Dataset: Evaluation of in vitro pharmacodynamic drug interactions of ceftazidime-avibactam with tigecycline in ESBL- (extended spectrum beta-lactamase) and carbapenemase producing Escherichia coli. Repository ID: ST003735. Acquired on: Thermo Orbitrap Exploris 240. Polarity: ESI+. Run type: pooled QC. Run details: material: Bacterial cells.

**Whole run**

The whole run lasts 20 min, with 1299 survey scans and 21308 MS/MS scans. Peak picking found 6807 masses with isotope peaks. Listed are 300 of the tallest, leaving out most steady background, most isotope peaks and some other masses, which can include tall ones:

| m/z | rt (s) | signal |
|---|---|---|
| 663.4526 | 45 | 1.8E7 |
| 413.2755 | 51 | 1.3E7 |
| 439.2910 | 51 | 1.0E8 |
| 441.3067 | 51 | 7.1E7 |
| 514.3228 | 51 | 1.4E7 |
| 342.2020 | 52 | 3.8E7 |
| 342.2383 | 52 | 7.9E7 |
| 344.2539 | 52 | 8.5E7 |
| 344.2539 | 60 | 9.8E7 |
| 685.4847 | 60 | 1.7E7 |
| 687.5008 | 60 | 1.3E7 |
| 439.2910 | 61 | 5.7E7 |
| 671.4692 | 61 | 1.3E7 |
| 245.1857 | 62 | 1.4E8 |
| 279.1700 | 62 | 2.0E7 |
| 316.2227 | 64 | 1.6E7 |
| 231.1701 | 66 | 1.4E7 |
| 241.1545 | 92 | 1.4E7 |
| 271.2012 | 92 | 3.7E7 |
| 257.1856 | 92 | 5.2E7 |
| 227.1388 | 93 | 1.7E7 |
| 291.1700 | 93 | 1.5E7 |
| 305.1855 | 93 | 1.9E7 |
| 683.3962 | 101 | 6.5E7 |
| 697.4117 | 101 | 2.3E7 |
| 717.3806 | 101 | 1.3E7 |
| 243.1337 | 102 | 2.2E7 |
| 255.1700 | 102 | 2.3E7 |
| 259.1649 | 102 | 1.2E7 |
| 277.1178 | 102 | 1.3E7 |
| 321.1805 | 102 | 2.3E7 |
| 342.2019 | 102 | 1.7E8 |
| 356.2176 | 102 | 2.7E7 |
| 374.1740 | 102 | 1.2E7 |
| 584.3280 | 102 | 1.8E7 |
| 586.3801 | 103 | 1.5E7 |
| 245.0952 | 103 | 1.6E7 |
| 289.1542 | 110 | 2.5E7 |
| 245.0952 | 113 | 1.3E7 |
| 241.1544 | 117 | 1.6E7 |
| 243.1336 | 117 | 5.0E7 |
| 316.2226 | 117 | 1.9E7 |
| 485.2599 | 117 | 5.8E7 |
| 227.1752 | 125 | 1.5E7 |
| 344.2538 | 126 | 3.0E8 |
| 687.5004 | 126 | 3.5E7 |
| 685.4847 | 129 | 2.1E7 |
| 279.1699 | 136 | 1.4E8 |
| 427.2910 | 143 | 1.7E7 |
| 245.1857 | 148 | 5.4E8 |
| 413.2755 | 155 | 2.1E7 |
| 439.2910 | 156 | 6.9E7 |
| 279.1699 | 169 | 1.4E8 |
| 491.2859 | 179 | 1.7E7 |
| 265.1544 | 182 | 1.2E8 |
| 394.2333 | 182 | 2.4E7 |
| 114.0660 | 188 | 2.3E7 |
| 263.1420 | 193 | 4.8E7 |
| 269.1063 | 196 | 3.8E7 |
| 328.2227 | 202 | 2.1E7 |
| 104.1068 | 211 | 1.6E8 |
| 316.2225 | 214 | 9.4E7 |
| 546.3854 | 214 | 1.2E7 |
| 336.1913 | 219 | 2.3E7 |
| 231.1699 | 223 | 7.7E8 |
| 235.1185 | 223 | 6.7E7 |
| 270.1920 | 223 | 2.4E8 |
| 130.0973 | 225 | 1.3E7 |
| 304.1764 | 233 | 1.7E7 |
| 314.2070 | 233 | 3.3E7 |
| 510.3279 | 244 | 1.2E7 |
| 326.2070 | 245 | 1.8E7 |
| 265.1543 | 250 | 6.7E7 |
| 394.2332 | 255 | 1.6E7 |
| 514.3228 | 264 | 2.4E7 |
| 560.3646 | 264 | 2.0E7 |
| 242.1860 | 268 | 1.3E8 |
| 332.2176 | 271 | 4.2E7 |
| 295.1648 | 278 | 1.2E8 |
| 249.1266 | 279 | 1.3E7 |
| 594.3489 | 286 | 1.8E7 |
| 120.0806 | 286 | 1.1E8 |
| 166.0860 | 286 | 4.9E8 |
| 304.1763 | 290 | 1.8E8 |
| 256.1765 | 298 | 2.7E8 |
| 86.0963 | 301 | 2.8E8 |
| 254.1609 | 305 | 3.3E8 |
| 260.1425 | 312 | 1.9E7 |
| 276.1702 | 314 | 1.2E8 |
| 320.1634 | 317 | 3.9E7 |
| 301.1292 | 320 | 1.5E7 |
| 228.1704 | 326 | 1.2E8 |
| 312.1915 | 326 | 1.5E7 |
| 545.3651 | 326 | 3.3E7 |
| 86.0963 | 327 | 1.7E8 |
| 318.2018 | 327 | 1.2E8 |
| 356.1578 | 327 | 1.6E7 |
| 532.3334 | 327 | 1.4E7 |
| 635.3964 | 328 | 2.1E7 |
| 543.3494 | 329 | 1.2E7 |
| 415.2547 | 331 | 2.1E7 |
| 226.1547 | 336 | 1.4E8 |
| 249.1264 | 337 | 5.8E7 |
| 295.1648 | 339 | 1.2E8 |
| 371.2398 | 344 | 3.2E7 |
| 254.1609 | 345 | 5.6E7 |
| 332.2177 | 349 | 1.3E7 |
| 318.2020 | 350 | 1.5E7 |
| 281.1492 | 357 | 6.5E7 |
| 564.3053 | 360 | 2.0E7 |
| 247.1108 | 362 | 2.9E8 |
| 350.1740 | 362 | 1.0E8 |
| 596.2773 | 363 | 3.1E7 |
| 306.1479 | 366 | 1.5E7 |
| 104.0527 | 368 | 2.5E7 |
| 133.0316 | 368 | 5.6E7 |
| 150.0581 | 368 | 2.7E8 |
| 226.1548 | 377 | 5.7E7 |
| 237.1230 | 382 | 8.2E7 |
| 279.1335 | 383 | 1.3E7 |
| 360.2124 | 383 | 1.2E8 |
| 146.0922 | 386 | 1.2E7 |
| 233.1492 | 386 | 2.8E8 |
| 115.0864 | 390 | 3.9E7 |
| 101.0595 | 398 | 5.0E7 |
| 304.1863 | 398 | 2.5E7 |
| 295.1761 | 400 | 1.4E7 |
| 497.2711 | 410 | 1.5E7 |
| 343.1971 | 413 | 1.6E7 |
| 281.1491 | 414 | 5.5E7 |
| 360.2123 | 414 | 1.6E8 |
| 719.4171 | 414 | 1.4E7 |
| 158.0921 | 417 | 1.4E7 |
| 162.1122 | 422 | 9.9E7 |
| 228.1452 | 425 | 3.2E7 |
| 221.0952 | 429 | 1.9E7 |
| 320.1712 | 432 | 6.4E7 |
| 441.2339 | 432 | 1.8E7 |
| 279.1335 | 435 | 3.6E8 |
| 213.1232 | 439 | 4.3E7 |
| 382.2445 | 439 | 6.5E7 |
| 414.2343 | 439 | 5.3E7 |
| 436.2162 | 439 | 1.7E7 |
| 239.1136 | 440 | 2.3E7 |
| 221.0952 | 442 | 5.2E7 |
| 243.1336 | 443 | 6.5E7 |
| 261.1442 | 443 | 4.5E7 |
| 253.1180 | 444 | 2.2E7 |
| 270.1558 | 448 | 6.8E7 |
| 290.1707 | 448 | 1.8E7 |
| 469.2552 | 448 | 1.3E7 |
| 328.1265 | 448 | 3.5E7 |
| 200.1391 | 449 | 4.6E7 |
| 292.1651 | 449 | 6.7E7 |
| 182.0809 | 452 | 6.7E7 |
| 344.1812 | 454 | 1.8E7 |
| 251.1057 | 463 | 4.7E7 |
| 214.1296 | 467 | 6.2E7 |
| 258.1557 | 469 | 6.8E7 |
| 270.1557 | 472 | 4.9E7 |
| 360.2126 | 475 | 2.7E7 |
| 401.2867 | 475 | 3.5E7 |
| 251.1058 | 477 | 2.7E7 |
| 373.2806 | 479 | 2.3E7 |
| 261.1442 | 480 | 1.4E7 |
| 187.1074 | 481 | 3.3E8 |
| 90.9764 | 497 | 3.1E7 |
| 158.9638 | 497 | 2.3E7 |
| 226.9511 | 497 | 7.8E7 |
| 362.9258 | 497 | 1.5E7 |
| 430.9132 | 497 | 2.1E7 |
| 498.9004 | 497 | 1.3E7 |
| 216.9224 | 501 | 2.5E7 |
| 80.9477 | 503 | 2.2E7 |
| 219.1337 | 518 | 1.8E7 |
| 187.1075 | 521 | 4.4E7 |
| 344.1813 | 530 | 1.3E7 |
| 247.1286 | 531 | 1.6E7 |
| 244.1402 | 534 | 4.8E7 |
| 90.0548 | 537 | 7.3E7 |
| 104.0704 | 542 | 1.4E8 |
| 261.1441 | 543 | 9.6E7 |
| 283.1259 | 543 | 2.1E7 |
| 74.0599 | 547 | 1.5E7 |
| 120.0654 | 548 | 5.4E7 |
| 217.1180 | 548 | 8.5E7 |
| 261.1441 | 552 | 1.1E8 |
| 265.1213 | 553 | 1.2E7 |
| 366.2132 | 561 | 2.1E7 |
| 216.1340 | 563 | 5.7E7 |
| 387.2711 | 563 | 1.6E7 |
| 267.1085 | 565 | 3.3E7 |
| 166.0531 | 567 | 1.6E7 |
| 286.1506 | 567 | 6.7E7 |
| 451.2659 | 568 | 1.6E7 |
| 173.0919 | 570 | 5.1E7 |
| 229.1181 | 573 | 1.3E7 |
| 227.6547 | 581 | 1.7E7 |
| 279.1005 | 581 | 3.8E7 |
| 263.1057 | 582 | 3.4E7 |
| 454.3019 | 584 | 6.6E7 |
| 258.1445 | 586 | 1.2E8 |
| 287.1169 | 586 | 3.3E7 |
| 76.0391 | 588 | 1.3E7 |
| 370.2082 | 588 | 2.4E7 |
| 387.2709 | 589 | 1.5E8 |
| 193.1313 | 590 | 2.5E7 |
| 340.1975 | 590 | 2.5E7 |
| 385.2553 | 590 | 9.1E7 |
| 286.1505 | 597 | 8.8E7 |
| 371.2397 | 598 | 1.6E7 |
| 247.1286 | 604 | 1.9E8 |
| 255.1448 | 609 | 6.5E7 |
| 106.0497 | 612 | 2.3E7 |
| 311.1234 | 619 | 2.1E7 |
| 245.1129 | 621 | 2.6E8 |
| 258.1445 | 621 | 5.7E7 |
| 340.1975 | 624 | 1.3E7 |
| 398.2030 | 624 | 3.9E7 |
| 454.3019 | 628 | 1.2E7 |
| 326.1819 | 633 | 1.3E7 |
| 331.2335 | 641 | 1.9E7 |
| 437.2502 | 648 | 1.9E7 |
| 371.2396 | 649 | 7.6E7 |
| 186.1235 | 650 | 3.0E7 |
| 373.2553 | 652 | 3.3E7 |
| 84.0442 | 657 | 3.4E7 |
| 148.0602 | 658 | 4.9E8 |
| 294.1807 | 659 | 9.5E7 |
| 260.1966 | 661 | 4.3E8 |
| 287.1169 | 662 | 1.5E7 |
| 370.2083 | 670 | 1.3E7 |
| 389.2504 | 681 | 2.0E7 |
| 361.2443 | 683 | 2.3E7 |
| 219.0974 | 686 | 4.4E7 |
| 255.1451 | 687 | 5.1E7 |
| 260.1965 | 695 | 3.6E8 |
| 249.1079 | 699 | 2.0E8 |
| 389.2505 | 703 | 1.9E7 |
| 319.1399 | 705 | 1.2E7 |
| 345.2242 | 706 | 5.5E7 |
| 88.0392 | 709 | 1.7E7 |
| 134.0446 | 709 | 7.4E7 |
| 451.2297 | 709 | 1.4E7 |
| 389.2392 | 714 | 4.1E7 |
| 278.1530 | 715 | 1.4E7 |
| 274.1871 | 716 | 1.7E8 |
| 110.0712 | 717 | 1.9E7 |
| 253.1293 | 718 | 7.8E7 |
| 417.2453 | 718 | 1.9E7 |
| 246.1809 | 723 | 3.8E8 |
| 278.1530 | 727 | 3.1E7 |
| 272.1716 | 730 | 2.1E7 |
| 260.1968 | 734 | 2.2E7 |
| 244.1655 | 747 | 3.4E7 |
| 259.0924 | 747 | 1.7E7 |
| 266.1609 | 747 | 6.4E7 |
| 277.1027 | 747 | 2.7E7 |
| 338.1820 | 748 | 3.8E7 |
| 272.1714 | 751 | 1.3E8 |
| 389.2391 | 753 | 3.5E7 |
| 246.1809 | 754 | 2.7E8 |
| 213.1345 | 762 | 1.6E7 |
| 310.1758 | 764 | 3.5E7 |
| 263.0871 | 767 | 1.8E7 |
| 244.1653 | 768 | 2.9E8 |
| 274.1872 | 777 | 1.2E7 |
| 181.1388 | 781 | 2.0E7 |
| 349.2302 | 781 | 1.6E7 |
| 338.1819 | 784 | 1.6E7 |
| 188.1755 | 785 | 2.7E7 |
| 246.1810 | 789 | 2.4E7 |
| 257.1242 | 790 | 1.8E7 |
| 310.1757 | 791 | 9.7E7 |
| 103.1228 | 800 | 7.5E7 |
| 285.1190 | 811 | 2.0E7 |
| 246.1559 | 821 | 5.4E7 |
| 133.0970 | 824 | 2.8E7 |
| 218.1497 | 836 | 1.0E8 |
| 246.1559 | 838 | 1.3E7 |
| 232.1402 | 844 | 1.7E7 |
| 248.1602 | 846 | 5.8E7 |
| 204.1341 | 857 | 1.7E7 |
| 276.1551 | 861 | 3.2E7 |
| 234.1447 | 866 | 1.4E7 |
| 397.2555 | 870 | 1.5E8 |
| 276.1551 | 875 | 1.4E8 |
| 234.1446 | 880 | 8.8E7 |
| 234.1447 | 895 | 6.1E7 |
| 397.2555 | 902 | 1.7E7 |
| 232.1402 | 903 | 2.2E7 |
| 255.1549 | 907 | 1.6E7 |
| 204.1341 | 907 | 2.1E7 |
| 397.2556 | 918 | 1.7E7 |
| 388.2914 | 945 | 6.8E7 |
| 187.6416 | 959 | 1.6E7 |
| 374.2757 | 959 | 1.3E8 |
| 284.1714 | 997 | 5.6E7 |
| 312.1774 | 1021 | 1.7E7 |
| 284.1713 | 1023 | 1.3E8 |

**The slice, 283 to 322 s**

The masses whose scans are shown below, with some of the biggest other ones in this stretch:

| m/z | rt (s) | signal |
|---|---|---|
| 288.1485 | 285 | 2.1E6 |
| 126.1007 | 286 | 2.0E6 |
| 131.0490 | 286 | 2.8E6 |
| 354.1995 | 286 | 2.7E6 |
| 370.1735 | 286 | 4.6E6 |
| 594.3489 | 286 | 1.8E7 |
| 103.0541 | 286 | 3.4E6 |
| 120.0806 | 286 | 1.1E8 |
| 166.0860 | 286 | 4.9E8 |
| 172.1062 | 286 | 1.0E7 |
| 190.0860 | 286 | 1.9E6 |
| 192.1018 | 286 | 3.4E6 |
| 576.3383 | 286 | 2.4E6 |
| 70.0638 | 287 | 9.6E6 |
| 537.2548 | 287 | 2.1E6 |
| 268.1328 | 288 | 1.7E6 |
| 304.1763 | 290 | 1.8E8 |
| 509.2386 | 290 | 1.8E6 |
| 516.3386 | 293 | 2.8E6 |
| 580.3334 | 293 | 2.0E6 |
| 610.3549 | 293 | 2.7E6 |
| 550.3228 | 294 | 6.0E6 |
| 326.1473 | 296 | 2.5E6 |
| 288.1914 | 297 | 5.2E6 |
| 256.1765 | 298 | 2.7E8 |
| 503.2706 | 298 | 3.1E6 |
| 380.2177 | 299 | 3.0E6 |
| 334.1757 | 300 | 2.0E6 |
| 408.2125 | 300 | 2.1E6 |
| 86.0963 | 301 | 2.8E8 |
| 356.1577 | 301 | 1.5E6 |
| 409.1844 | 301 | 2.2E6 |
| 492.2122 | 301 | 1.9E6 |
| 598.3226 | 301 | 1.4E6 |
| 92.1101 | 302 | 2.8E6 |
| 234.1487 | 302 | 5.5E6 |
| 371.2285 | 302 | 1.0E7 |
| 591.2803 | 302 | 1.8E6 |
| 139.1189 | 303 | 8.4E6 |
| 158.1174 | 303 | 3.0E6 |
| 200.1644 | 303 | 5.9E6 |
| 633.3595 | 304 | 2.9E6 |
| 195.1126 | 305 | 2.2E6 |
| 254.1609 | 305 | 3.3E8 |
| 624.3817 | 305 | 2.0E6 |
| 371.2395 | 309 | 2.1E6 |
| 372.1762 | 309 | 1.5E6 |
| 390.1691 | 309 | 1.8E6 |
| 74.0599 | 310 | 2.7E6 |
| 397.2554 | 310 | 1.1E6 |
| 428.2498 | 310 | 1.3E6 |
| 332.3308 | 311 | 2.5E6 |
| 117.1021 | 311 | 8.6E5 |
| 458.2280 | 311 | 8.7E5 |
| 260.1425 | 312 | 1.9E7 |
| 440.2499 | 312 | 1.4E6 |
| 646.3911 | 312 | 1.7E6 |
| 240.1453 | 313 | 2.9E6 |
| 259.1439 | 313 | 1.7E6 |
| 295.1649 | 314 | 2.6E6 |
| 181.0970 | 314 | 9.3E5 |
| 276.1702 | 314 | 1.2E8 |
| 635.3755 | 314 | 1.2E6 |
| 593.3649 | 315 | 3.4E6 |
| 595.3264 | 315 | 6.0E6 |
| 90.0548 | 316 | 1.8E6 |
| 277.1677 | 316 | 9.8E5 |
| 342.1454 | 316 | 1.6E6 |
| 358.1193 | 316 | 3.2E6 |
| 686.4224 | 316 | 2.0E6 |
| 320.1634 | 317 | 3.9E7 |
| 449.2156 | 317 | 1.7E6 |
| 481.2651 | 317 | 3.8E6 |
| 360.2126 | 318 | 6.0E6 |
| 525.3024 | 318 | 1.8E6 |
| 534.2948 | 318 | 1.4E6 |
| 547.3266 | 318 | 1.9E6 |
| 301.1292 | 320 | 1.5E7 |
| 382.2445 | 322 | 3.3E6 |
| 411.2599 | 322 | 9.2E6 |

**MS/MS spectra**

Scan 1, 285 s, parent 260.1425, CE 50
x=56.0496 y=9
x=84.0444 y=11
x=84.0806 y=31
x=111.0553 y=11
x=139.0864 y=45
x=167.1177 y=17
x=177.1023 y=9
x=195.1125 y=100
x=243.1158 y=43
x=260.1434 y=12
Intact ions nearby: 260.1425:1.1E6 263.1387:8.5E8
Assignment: Likely formula C11H21N3O2S ([M+H]+, ion C11H22N3O2S+).
Annotated peaks:
  260.1434: C11H22N3O2S+ precursor
  243.1158: C11H19N2O2S+ loss of NH3
  195.1125: C10H15N2O2+
  177.1023: C10H13N2O+
  167.1177: C9H15N2O+ loss of C2H7NOS
  139.0864: C7H11N2O+
  111.0553: C5H7N2O+
  84.0806: C5H10N+
  84.0444: C4H6NO+
  56.0496: C3H6N+

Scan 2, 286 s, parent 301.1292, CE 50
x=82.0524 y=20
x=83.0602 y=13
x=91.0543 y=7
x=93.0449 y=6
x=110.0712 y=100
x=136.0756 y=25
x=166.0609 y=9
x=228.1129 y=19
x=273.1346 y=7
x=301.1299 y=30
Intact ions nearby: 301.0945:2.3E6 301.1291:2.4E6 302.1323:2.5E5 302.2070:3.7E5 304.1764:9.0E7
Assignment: Likely formula C15H16N4O3 ([M+H]+, ion C15H17N4O3+). Likely class: Carboxylic acids and derivatives.
Ranked candidates:
  O=C1NC(Cc2cnc[nH]2)C(=O)NC1Cc1ccc(O)cc1 as [M+H]+ (in silico) (0.19)
  YH dipeptide, NC(Cc1ccc(O)cc1)C(=O)NC(Cc1cnc[nH]1)C(=O)O as [M+H-H2O]+ (0.05)
  not listed (0.76)
Annotated peaks:
  301.1299: C15H17N4O3+ precursor
  273.1346: C14H17N4O2+ loss of CO
  228.1129: C13H14N3O+ loss of C2H3NO2
  166.0609: C7H8N3O2+
  136.0756: C8H10NO+
  110.0712: C5H8N3+
  93.0449: C5H5N2+
  91.0543: C7H7+
  83.0602: C4H7N2+

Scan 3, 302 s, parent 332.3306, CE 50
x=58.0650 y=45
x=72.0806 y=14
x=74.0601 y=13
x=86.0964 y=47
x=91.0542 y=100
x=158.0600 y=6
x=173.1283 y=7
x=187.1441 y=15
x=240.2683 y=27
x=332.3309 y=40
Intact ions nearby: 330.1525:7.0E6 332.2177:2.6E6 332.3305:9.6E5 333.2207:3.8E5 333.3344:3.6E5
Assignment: Likely formula C23H42N ([M]+, ion C23H42N+). Likely class: Benzene and substituted derivatives.
Ranked candidates for C23H42N [M]+:
  benzyl-dodecyl-diethylazanium, CCCCCCCCCCCC[N+](CC)(CC)Cc1ccccc1 (0.17)
  Benzyl-dimethyl-tetradecylammonium, CCCCCCCCCCCCCC[N+](C)(C)Cc1ccccc1 (0.07)
  not listed (0.76)
Annotated peaks:
  332.3309: C23H42N+ precursor
  240.2683: C16H34N+ loss of C7H8
  91.0542: C7H7+
  86.0964: C5H12N+
  72.0806: C4H10N+
  58.0650: C3H8N+

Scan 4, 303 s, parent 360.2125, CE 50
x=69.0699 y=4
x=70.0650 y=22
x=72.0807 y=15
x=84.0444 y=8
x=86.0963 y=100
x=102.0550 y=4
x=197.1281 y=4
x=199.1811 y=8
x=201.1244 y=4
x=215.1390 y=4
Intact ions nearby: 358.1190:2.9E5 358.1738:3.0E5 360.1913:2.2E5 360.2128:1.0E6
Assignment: Likely formula C16H29N3O6 ([M+H]+, ion C16H30N3O6+).
Annotated peaks:
  199.1811: C11H23N2O+
  197.1281: C10H17N2O2+
  86.0963: C5H12N+
  84.0444: C4H6NO+
  72.0807: C4H10N+
  70.0650: C4H8N+
  69.0699: C5H9+

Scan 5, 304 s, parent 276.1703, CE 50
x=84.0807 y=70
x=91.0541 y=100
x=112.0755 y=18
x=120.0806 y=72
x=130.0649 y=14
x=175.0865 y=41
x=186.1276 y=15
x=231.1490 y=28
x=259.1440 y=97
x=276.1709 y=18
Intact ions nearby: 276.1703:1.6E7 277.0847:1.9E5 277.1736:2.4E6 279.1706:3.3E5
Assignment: Likely formula C15H21N3O2 ([M+H]+, ion C15H22N3O2+). Likely class: Carboxylic acids and derivatives.
Ranked candidates for C15H21N3O2 [M+H]+:
  3-(4-aminobutyl)-6-benzylpiperazine-2,5-dione, NCCCCC1NC(=O)C(Cc2ccccc2)NC1=O (0.17)
  CC(C)(N)CC1NC(=O)C(Cc2ccccc2)NC1=O (in silico) (0.05)
  not listed (0.78)
Annotated peaks:
  276.1709: C15H22N3O2+ precursor
  259.1440: C15H19N2O2+ loss of NH3
  231.1490: C14H19N2O+ loss of CH3NO
  186.1276: C13H16N+ loss of C2H6N2O2
  175.0865: C10H11N2O+
  130.0649: C9H8N+
  120.0806: C8H10N+
  112.0755: C6H10NO+
  91.0541: C7H7+
  84.0807: C5H10N+

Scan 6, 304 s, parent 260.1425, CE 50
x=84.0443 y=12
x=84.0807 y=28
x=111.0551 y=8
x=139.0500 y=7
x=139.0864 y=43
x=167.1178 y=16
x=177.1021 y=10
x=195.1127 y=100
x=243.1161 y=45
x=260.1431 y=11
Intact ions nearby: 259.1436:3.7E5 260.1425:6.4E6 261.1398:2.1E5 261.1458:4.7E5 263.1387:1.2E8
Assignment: Likely formula C11H21N3O2S ([M+H]+, ion C11H22N3O2S+).
Annotated peaks:
  260.1431: C11H22N3O2S+ precursor
  243.1161: C11H19N2O2S+ loss of NH3
  195.1127: C10H15N2O2+
  177.1021: C10H13N2O+
  167.1178: C9H15N2O+ loss of C2H7NOS
  139.0864: C7H11N2O+
  139.0500: C6H7N2O2+
  111.0551: C5H7N2O+
  84.0807: C5H10N+
  84.0443: C4H6NO+

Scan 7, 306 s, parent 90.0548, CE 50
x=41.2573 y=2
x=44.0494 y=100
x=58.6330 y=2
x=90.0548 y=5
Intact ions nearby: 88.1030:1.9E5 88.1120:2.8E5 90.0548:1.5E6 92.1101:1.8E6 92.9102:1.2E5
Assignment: Likely formula C3H7NO2 ([M+H]+, ion C3H8NO2+). A better scan would help confirm this.
Ranked candidates for C3H7NO2 [M+H]+:
  Alanine, CC(N)C(=O)O (0.31)
  Sarcosine, CNCC(=O)O (0.04)
  not listed (0.65)
Annotated peaks:
  90.0548: C3H8NO2+ precursor
  44.0494: C2H6N+ loss of CH2O2

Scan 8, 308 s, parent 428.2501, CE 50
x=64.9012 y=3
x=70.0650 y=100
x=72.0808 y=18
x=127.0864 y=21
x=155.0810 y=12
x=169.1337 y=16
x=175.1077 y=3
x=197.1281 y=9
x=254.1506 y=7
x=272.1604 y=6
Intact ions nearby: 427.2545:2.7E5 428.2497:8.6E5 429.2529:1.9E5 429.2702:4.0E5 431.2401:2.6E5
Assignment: Likely formula C19H33N5O6 ([M+H]+, ion C19H34N5O6+). Likely class: Polypeptides.
Ranked candidates for C19H33N5O6 [M+H]+:
  CC(C)C(N)C(=O)NCC(=O)N1CCCC1C(=O)NC(C(=O)NCC(=O)O)C(C)C (in silico) (0.15)
  CC(C)C(N)C(=O)N1CCCC1C(=O)NCC(=O)NC(C(=O)NCC(=O)O)C(C)C (0.10)
  not listed (0.75)
Annotated peaks:
  272.1604: C12H22N3O4+
  254.1506: C12H20N3O3+
  197.1281: C10H17N2O2+
  169.1337: C9H17N2O+
  155.0810: C7H11N2O2+
  127.0864: C6H11N2O+
  72.0808: C4H10N+
  70.0650: C4H8N+

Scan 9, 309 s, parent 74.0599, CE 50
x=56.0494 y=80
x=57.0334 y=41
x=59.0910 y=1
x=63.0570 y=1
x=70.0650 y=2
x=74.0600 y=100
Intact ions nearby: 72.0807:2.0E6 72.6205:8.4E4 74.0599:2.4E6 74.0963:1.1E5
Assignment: Likely formula C3H7NO ([M+H]+, ion C3H8NO+).
Ranked candidates for C3H7NO [M+H]+:
  Aminoacetone, CC(=O)CN (0.16)
  not listed (0.84)
Annotated peaks:
  74.0600: C3H8NO+ precursor
  57.0334: C3H5O+ loss of NH3
  56.0494: C3H6N+ loss of H2O

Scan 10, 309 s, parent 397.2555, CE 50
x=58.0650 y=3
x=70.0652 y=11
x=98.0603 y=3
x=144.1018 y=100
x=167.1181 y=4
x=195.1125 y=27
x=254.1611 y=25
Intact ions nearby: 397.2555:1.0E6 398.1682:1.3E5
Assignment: Ion formula probably C18H33N6O4+.
Annotated peaks:
  254.1611: C11H20N5O2+
  195.1125: C10H15N2O2+
  144.1018: C7H14NO2+
  70.0652: C4H8N+

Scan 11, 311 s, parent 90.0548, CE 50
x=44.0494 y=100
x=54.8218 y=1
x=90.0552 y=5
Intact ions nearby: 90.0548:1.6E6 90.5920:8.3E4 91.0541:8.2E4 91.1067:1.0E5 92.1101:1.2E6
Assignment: Likely formula C3H7NO2 ([M+H]+, ion C3H8NO2+). A better scan would help confirm this.
Ranked candidates for C3H7NO2 [M+H]+:
  Alanine, CC(N)C(=O)O (0.39)
  not listed (0.61)
Annotated peaks:
  90.0552: C3H8NO2+ precursor
  44.0494: C2H6N+ loss of CH2O2

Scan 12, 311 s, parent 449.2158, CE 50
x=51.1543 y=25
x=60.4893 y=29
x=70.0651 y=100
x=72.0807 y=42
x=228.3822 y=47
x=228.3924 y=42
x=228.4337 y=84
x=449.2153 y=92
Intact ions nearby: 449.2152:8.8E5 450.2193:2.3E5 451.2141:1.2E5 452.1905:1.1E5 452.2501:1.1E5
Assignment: Composition C20H34KN4O5+; not identified further. Another ion of the same compound would help confirm this.

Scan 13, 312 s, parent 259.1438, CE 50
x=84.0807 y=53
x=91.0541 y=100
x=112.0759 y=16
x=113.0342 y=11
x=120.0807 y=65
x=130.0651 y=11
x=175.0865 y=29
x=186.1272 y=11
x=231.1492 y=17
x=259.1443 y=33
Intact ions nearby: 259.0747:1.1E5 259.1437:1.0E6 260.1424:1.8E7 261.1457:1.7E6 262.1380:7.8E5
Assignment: Elutes with scan 5, and together they fit one molecule, C15H21N3O2, as [M+H]+ there and [M+H-NH3]+ here. That would make the ion C15H19N2O2+.
Annotated peaks:
  259.1443: C15H19N2O2+ precursor
  231.1492: C14H19N2O+ loss of CO
  186.1272: C13H16N+ loss of C2H3NO2
  175.0865: C10H11N2O+ loss of C5H8O
  130.0651: C9H8N+
  120.0807: C8H10N+
  113.0342: C4H5N2O2+
  112.0759: C6H10NO+
  91.0541: C7H7+
  84.0807: C5H10N+

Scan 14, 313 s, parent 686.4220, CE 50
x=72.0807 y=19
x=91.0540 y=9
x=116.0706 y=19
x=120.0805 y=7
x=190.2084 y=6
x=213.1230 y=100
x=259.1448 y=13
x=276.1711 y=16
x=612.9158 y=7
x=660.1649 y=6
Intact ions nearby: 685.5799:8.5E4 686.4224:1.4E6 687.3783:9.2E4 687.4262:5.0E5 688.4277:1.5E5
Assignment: Ion formula probably C35H56N7O7+.
Annotated peaks:
  276.1711: C15H22N3O2+
  259.1448: C15H19N2O2+
  213.1230: C10H17N2O3+
  120.0805: C8H10N+
  116.0706: C5H10NO2+
  91.0540: C7H7+
  72.0807: C4H10N+

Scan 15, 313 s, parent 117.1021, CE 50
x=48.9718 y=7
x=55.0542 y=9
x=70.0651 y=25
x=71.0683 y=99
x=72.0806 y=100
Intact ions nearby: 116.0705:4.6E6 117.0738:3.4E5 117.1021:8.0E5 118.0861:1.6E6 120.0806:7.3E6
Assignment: Composition C5H13N2O+; not identified further.
Annotated peaks:
  72.0806: C4H10N+ loss of CH3NO
  70.0651: C4H8N+ loss of CH5NO
  55.0542: C4H7+ loss of CH6N2O

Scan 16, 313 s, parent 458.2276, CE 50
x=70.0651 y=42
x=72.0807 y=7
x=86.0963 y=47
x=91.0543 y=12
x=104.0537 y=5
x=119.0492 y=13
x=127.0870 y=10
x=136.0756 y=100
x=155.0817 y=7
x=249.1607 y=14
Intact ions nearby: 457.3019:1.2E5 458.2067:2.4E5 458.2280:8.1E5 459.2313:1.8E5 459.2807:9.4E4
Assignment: Likely formula C24H31N3O6 ([M+H]+, ion C24H32N3O6+).
Ranked candidates for C24H31N3O6 [M+H]+:
  Tyr-Tyr-Leu, CC(C)CC(NC(=O)C(Cc1ccc(O)cc1)NC(=O)C(N)Cc1ccc(O)cc1)C(=O)O (0.06)
  Tyr-Leu-Tyr, CC(C)CC(NC(=O)C(N)Cc1ccc(O)cc1)C(=O)NC(Cc1ccc(O)cc1)C(=O)O (0.04)
  Tyr-Tyr-Ile, CCC(C)C(NC(=O)C(Cc1ccc(O)cc1)NC(=O)C(N)Cc1ccc(O)cc1)C(=O)O (0.03)
  not listed (0.87)
Annotated peaks:
  155.0817: C7H11N2O2+
  136.0756: C8H10NO+
  127.0870: C6H11N2O+
  119.0492: C8H7O+
  91.0543: C7H7+
  86.0963: C5H12N+
  72.0807: C4H10N+
  70.0651: C4H8N+

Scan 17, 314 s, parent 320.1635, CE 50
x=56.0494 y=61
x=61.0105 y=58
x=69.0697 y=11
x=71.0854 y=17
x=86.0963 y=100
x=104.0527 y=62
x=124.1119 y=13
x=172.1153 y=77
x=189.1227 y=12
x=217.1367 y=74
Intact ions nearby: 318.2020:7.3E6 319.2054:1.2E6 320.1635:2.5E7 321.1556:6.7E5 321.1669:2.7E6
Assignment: Likely formula C13H25N3O4S ([M+H]+, ion C13H26N3O4S+). Likely class: Carboxylic acids and derivatives.
Ranked candidates for C13H25N3O4S [M+H]+:
  Met-Ile-Gly, CCC(C)C(NC(=O)C(N)CCSC)C(=O)NCC(=O)O (0.35)
  Met-Leu-Gly, CSCCC(N)C(=O)NC(CC(C)C)C(=O)NCC(=O)O (0.08)
  not listed (0.57)
Annotated peaks:
  217.1367: C10H21N2OS+
  189.1227: C8H17N2O3+
  172.1153: C9H18NS+
  124.1119: C8H14N+
  104.0527: C4H10NS+
  86.0963: C5H12N+
  71.0854: C5H11+
  69.0697: C5H9+
  61.0105: C2H5S+
  56.0494: C3H6N+

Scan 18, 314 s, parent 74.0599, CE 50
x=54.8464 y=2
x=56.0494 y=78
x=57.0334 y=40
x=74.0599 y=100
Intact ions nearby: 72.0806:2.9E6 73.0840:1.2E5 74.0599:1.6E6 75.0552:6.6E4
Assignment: Likely formula C3H7NO ([M+H]+, ion C3H8NO+).
Ranked candidates for C3H7NO [M+H]+:
  Aminoacetone, CC(=O)CN (0.39)
  Propanamide, CCC(N)=O (0.09)
  2-aminoprop-2-en-1-ol, C=C(N)CO (0.03)
  not listed (0.49)
Annotated peaks:
  74.0599: C3H8NO+ precursor
  57.0334: C3H5O+ loss of NH3
  56.0494: C3H6N+ loss of H2O

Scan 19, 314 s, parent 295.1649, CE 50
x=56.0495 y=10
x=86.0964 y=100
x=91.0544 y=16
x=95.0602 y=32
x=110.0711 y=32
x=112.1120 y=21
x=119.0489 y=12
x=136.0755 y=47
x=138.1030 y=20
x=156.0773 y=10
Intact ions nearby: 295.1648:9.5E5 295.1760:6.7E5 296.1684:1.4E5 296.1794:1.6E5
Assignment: [M+H]+ of C15H22N2O4: H-Leu-Tyr-OH, CC(C)CC(N)C(=O)NC(Cc1ccc(O)cc1)C(=O)O, or an isomer much like it. Likely class: Carboxylic acids and derivatives.
Ranked candidates for C15H22N2O4 [M+H]+:
  H-Leu-Tyr-OH, CC(C)CC(N)C(=O)NC(Cc1ccc(O)cc1)C(=O)O (0.29)
  Ile-Tyr, CCC(C)C(N)C(=O)NC(Cc1ccc(O)cc1)C(=O)O (0.14)
  not listed (0.57)
Annotated peaks:
  136.0755: C8H10NO+
  119.0489: C8H7O+
  112.1120: C7H14N+
  95.0602: C5H7N2+
  91.0544: C7H7+
  86.0964: C5H12N+
  56.0495: C3H6N+

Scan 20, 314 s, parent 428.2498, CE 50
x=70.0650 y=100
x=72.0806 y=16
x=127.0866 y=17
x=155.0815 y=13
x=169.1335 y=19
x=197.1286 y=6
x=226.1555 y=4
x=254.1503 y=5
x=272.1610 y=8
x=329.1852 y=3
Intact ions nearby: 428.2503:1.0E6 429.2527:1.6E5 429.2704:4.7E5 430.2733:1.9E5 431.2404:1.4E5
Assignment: Likely formula C19H33N5O6 ([M+H]+, ion C19H34N5O6+). Likely class: Polypeptides.
Ranked candidates for C19H33N5O6 [M+H]+:
  CC(C)C(N)C(=O)NCC(=O)N1CCCC1C(=O)NC(C(=O)NCC(=O)O)C(C)C (in silico) (0.15)
  CC(C)C(N)C(=O)N1CCCC1C(=O)NCC(=O)NC(C(=O)NCC(=O)O)C(C)C (0.10)
  not listed (0.75)
Annotated peaks:
  272.1610: C12H22N3O4+
  254.1503: C12H20N3O3+
  197.1286: C10H17N2O2+
  169.1335: C9H17N2O+
  155.0815: C7H11N2O2+
  127.0866: C6H11N2O+
  72.0806: C4H10N+
  70.0650: C4H8N+

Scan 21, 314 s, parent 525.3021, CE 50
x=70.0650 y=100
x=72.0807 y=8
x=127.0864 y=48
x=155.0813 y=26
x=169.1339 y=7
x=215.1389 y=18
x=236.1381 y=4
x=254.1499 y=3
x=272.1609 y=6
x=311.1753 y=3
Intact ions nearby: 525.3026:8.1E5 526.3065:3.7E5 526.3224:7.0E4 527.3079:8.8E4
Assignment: Composition C24H41N6O7+; not identified further. Likely class: Polypeptides.
Annotated peaks:
  272.1609: C12H22N3O4+
  215.1389: C10H19N2O3+
  169.1339: C9H17N2O+
  155.0813: C7H11N2O2+
  127.0864: C6H11N2O+
  72.0807: C4H10N+
  70.0650: C4H8N+

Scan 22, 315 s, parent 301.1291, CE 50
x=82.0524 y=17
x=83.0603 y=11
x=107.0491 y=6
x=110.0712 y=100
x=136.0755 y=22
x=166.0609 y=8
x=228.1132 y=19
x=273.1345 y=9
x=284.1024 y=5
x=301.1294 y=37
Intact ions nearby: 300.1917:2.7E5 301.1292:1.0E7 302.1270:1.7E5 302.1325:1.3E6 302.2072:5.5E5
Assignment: Likely formula C15H16N4O3 ([M+H]+, ion C15H17N4O3+). Likely class: Carboxylic acids and derivatives.
Ranked candidates:
  O=C1NC(Cc2cnc[nH]2)C(=O)NC1Cc1ccc(O)cc1 as [M+H]+ (in silico) (0.19)
  YH dipeptide, NC(Cc1ccc(O)cc1)C(=O)NC(Cc1cnc[nH]1)C(=O)O as [M+H-H2O]+ (0.05)
  not listed (0.76)
Annotated peaks:
  301.1294: C15H17N4O3+ precursor
  284.1024: C15H14N3O3+ loss of NH3
  273.1345: C14H17N4O2+ loss of CO
  228.1132: C13H14N3O+ loss of C2H3NO2
  166.0609: C7H8N3O2+
  136.0755: C8H10NO+
  110.0712: C5H8N3+
  107.0491: C7H7O+
  83.0603: C4H7N2+

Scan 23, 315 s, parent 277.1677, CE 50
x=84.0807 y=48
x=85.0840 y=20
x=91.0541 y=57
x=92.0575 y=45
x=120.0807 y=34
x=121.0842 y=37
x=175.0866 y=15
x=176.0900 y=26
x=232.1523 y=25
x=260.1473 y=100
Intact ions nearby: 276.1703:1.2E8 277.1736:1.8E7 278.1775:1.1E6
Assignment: Low-mass fragments fit 120.0807 C8H10N+, 91.0541 C7H7+, 84.0807 C5H10N+. Often a marker: 120.0807 (phenylalanine immonium), 91.0541 (benzyl or tropylium), 84.0807 (lysine or pipecolate immonium); isomers are possible. The spectrum may be mixed.

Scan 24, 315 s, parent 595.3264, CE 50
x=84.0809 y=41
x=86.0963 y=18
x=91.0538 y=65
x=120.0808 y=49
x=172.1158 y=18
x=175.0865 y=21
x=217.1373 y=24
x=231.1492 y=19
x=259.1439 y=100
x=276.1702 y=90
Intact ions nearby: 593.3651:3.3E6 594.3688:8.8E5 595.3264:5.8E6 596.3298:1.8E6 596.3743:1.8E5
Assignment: Low-mass fragments fit 120.0808 C8H10N+, 91.0538 C7H7+, 86.0963 C5H12N+, 84.0809 C5H10N+. Often a marker: 120.0808 (phenylalanine immonium), 91.0538 (benzyl or tropylium), 86.0963 (leucine or isoleucine immonium); isomers are possible.

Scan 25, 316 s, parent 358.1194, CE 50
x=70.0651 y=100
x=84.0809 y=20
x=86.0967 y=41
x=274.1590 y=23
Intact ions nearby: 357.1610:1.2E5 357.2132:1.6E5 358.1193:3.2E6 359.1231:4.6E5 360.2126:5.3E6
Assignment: Elutes with scan 17, and the two masses fit one molecule, C13H25N3O4S, as [M+H]+ there and [M+K]+ here. That would make the ion C13H25KN3O4S+.
Annotated peaks:
  274.1590: C12H24N3O2S+ loss of CHKO2
  86.0967: C5H12N+
  84.0809: C5H10N+
  70.0651: C4H8N+

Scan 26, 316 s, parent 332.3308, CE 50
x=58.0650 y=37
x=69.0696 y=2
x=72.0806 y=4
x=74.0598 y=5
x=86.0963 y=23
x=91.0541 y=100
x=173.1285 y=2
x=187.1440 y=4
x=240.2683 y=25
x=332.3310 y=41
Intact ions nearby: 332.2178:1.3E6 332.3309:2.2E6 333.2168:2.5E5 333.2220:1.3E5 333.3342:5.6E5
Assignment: Composition C23H42N+; not identified further. Likely class: Benzene and substituted derivatives.
Annotated peaks:
  332.3310: C23H42N+ precursor
  240.2683: C16H34N+ loss of C7H8
  91.0541: C7H7+
  86.0963: C5H12N+
  72.0806: C4H10N+
  58.0650: C3H8N+

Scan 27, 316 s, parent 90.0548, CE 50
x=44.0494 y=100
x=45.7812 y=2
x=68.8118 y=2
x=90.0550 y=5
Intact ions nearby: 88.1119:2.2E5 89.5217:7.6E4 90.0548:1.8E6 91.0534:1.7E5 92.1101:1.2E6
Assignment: Likely formula C3H7NO2 ([M+H]+, ion C3H8NO2+). Likely class: Carboxylic acids and derivatives. A better scan would help confirm this.
Ranked candidates for C3H7NO2 [M+H]+:
  Alanine, CC(N)C(=O)O (0.46)
  Sarcosine, CNCC(=O)O (0.12)
  not listed (0.42)
Annotated peaks:
  90.0550: C3H8NO2+ precursor
  44.0494: C2H6N+ loss of CH2O2

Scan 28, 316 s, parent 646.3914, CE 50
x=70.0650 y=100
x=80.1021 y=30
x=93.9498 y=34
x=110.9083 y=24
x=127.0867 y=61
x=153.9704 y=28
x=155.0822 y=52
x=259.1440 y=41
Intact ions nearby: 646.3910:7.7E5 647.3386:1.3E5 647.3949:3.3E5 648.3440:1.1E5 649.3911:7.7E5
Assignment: Ion formula probably C32H52N7O7+. A better scan would help confirm this.
Annotated peaks:
  259.1440: C15H19N2O2+
  155.0822: C7H11N2O2+
  127.0867: C6H11N2O+
  70.0650: C4H8N+

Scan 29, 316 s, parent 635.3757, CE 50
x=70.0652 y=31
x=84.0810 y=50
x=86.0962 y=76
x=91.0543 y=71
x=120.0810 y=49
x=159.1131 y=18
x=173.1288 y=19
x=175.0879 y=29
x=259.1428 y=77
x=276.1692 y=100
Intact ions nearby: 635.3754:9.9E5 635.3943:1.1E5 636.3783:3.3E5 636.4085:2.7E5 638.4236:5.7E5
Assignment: Ion formula probably C31H51N6O8+.
Annotated peaks:
  276.1692: C13H20N6O+•
  259.1428: C13H17N5O+•
  173.1288: C8H17N2O2+
  159.1131: C7H15N2O2+
  120.0810: C8H10N+
  91.0543: C7H7+
  86.0962: C5H12N+
  84.0810: C5H10N+
  70.0652: C4H8N+

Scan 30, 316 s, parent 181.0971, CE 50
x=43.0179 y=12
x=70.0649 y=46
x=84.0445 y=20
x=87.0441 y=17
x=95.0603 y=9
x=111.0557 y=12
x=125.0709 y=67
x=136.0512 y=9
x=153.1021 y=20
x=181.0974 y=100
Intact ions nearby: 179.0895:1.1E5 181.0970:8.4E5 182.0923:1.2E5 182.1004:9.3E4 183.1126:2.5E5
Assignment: Composition C9H13N2O2+; not identified further.
Annotated peaks:
  181.0974: C9H13N2O2+ precursor
  153.1021: C8H13N2O+ loss of CO
  136.0512: C8H8O2+•
  125.0709: C6H9N2O+ loss of C3H4O
  111.0557: C5H7N2O+ loss of C4H6O
  95.0603: C5H7N2+ loss of C4H6O2
  87.0441: C4H7O2+ loss of C5H6N2
  84.0445: C4H6NO+ loss of C5H7NO
  70.0649: C4H8N+
  43.0179: C2H3O+

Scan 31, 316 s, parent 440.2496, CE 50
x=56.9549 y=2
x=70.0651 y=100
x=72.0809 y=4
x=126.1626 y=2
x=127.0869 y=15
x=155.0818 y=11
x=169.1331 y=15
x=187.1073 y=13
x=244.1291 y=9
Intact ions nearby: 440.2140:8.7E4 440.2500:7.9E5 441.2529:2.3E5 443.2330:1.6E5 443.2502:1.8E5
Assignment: Likely formula C20H33N5O6 ([M+H]+, ion C20H34N5O6+). Likely class: Polypeptides.
Ranked candidates for C20H33N5O6 [M+H]+:
  CC(NC(=O)C1CCCN1C(=O)CNC(=O)C(NC(=O)C1CCCN1)C(C)C)C(=O)O (in silico) (0.17)
  CC(NC(=O)C1CCCN1C(=O)CNC(=O)C1CCCN1C(=O)C(N)C(C)C)C(=O)O (in silico) (0.03)
  not listed (0.80)
Annotated peaks:
  244.1291: C10H18N3O4+
  187.1073: C8H15N2O3+
  169.1331: C9H17N2O+
  155.0818: C7H11N2O2+
  127.0869: C6H11N2O+
  72.0809: C4H10N+
  70.0651: C4H8N+

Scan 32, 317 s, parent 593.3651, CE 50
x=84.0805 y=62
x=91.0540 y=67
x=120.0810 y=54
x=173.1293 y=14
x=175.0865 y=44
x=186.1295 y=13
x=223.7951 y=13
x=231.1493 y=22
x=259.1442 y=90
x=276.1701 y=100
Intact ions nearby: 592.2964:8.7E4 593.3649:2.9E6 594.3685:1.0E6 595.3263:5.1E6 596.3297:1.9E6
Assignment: Low-mass fragments fit 120.0810 C8H10N+, 91.0540 C7H7+, 84.0805 C5H10N+. Often a marker: 120.0810 (phenylalanine immonium), 91.0540 (benzyl or tropylium), 84.0805 (lysine or pipecolate immonium); isomers are possible.

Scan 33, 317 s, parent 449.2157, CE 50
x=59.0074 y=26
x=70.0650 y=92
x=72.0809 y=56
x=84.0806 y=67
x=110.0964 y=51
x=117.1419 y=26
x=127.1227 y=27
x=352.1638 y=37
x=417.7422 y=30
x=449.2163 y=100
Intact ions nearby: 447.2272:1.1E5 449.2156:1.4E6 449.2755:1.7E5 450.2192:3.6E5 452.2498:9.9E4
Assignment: Likely CC(C)C(N)C(=O)NC(C(=O)N1CCCC1C(=O)N1CCCC1C(=O)O)C(C)C or a close isomer (C20H34N4O5, [M+K]+). Likely class: Polypeptides. Another ion of the same compound would help confirm this.
Annotated peaks:
  449.2163: C20H34KN4O5+ precursor
  352.1638: C15H27KN3O4+ loss of C5H7NO
  127.1227: C7H15N2+
  110.0964: C7H12N+
  84.0806: C5H10N+
  72.0809: C4H10N+
  70.0650: C4H8N+

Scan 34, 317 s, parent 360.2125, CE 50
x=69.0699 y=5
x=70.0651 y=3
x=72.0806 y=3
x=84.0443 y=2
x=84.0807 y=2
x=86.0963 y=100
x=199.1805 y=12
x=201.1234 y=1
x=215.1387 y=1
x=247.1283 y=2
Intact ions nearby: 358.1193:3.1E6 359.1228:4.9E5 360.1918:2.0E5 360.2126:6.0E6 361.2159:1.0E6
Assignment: Likely formula C16H29N3O6 ([M+H]+, ion C16H30N3O6+).
Ranked candidates for C16H29N3O6 [M+H]+:
  Ile-Ile-Asp, CCC(C)C(N)C(=O)NC(C(=O)NC(CC(=O)O)C(=O)O)C(C)CC (0.11)
  Ile-Leu-Asp, CCC(C)C(N)C(=O)NC(CC(C)C)C(=O)NC(CC(=O)O)C(=O)O (0.09)
  Leu-Ile-Asp, CCC(C)C(NC(=O)C(N)CC(C)C)C(=O)NC(CC(=O)O)C(=O)O (0.08)
  Leu-Leu-Asp, CC(C)CC(N)C(=O)NC(CC(C)C)C(=O)NC(CC(=O)O)C(=O)O (0.06)
  not listed (0.66)
Annotated peaks:
  199.1805: C11H23N2O+
  86.0963: C5H12N+
  69.0699: C5H9+

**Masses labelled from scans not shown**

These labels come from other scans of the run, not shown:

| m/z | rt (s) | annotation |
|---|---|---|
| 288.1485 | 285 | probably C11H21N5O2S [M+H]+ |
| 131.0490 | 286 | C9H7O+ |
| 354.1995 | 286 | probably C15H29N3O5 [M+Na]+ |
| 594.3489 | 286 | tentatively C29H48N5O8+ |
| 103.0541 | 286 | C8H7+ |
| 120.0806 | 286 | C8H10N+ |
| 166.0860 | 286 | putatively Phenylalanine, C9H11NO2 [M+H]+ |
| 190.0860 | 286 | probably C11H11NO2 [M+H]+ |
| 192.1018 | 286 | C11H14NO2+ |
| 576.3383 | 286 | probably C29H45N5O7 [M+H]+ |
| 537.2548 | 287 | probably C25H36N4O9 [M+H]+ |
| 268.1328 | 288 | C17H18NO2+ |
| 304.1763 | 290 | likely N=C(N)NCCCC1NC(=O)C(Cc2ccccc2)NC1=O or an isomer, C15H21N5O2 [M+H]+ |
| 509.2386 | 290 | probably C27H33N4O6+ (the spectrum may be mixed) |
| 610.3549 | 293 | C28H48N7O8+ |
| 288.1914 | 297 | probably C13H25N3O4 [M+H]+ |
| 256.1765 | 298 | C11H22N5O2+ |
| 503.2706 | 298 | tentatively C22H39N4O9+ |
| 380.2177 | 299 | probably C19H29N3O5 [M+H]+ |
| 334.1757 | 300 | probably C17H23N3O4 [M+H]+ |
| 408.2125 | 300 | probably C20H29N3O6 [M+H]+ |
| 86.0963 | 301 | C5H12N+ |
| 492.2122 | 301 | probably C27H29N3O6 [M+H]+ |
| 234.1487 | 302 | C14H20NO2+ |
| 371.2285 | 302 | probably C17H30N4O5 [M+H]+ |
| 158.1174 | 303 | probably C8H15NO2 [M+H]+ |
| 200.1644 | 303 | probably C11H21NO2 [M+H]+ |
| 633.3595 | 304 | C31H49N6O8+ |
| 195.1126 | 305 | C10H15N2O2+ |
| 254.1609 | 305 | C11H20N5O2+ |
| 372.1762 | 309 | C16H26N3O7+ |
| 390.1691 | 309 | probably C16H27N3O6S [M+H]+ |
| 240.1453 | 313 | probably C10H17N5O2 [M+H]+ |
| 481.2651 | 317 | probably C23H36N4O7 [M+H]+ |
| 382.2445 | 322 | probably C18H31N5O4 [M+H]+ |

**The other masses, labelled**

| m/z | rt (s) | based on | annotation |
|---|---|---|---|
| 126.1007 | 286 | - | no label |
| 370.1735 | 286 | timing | probably [M+K]+ of the molecule that gives 354.1995 (C15H29N3O5) |
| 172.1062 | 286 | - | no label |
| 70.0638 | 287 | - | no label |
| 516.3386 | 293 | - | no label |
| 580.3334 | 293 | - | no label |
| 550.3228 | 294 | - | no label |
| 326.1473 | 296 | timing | probably [M+K]+ of the molecule that gives 288.1914 (C13H25N3O4) |
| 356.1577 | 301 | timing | probably [M+Na]+ of the molecule that gives 334.1757 (C17H23N3O4) |
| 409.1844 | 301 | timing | probably [M+K]+ of the molecule that gives 371.2285 (C17H30N4O5) |
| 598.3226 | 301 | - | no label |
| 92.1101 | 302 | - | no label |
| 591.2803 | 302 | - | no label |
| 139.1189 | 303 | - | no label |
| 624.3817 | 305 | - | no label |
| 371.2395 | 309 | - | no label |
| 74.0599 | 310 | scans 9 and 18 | probably C3H7NO [M+H]+ |
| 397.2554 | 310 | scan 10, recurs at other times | tentatively C18H33N6O4+ (perhaps background, or a peak's tail) |
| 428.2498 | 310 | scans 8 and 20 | probably C19H33N5O6 [M+H]+ |
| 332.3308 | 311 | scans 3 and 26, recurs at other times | probably C23H42N [M]+ (perhaps background, or a peak's tail) |
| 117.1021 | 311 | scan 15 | C5H13N2O+ |
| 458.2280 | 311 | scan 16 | probably C24H31N3O6 [M+H]+ |
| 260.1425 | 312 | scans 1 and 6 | probably C11H21N3O2S [M+H]+ |
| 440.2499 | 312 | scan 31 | probably C20H33N5O6 [M+H]+ |
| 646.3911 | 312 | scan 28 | tentatively C32H52N7O7+ |
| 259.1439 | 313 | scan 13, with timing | probably [M+H-NH3]+ of the molecule that gives 276.1702 (C15H21N3O2) |
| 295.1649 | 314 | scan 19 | H-Leu-Tyr-OH or an isomer, C15H22N2O4 [M+H]+ |
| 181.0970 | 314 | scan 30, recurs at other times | C9H13N2O2+ (perhaps background, or a peak's tail) |
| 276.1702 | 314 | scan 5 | probably C15H21N3O2 [M+H]+ |
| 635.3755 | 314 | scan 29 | tentatively C31H51N6O8+ |
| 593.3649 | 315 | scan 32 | no label |
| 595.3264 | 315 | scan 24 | no label |
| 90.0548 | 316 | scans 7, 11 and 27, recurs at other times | probably C3H7NO2 [M+H]+ (perhaps background, or a peak's tail) |
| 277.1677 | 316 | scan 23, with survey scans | probably an isotope peak of 276.1702 |
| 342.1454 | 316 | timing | probably [M+Na]+ of the molecule that gives 320.1634 (C13H25N3O4S) |
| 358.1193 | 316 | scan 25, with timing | probably [M+K]+ of the molecule that gives 320.1634 (C13H25N3O4S) |
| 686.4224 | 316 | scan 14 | tentatively C35H56N7O7+ |
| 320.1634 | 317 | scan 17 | probably C13H25N3O4S [M+H]+ |
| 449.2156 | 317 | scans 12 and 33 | likely CC(C)C(N)C(=O)NC(C(=O)N1CCCC1C(=O)N1CCCC1C(=O)O)C(C)C or an isomer, C20H34N4O5 [M+K]+ |
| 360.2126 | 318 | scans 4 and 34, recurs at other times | probably C16H29N3O6 [M+H]+ (perhaps background, or a peak's tail) |
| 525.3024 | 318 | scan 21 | C24H41N6O7+ |
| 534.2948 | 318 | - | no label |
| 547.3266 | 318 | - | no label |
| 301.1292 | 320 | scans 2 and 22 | probably C15H16N4O3 [M+H]+ |
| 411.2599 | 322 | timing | probably [M+H]+ of the molecule that gives 449.2156 (C20H34N4O5) |

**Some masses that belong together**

- At 286 s, 2 masses probably come from one molecule, C15H29N3O5: 354.1995 [M+Na]+ and 370.1735 [M+K]+.
- At 297 s, 2 masses probably come from one molecule, C13H25N3O4: 288.1914 [M+H]+ and 326.1473 [M+K]+.
- At 300 s, 2 masses probably come from one molecule, C17H23N3O4: 334.1757 [M+H]+ and 356.1577 [M+Na]+.
- At 302 s, 2 masses probably come from one molecule, C17H30N4O5: 371.2285 [M+H]+ and 409.1844 [M+K]+.
- At 314 s, 2 masses probably come from one molecule, C15H21N3O2: 276.1702 [M+H]+ and 259.1439 [M+H-NH3]+.
- At 317 s, 2 masses probably come from one molecule, likely CC(C)C(N)C(=O)NC(C(=O)N1CCCC1C(=O)N1CCCC1C(=O)O)C(C)C or an isomer (C20H34N4O5): 449.2156 [M+K]+ and 411.2599 [M+H]+.
- At 317 s, 3 masses probably come from one molecule, C13H25N3O4S: 320.1634 [M+H]+, 342.1454 [M+Na]+ and 358.1193 [M+K]+.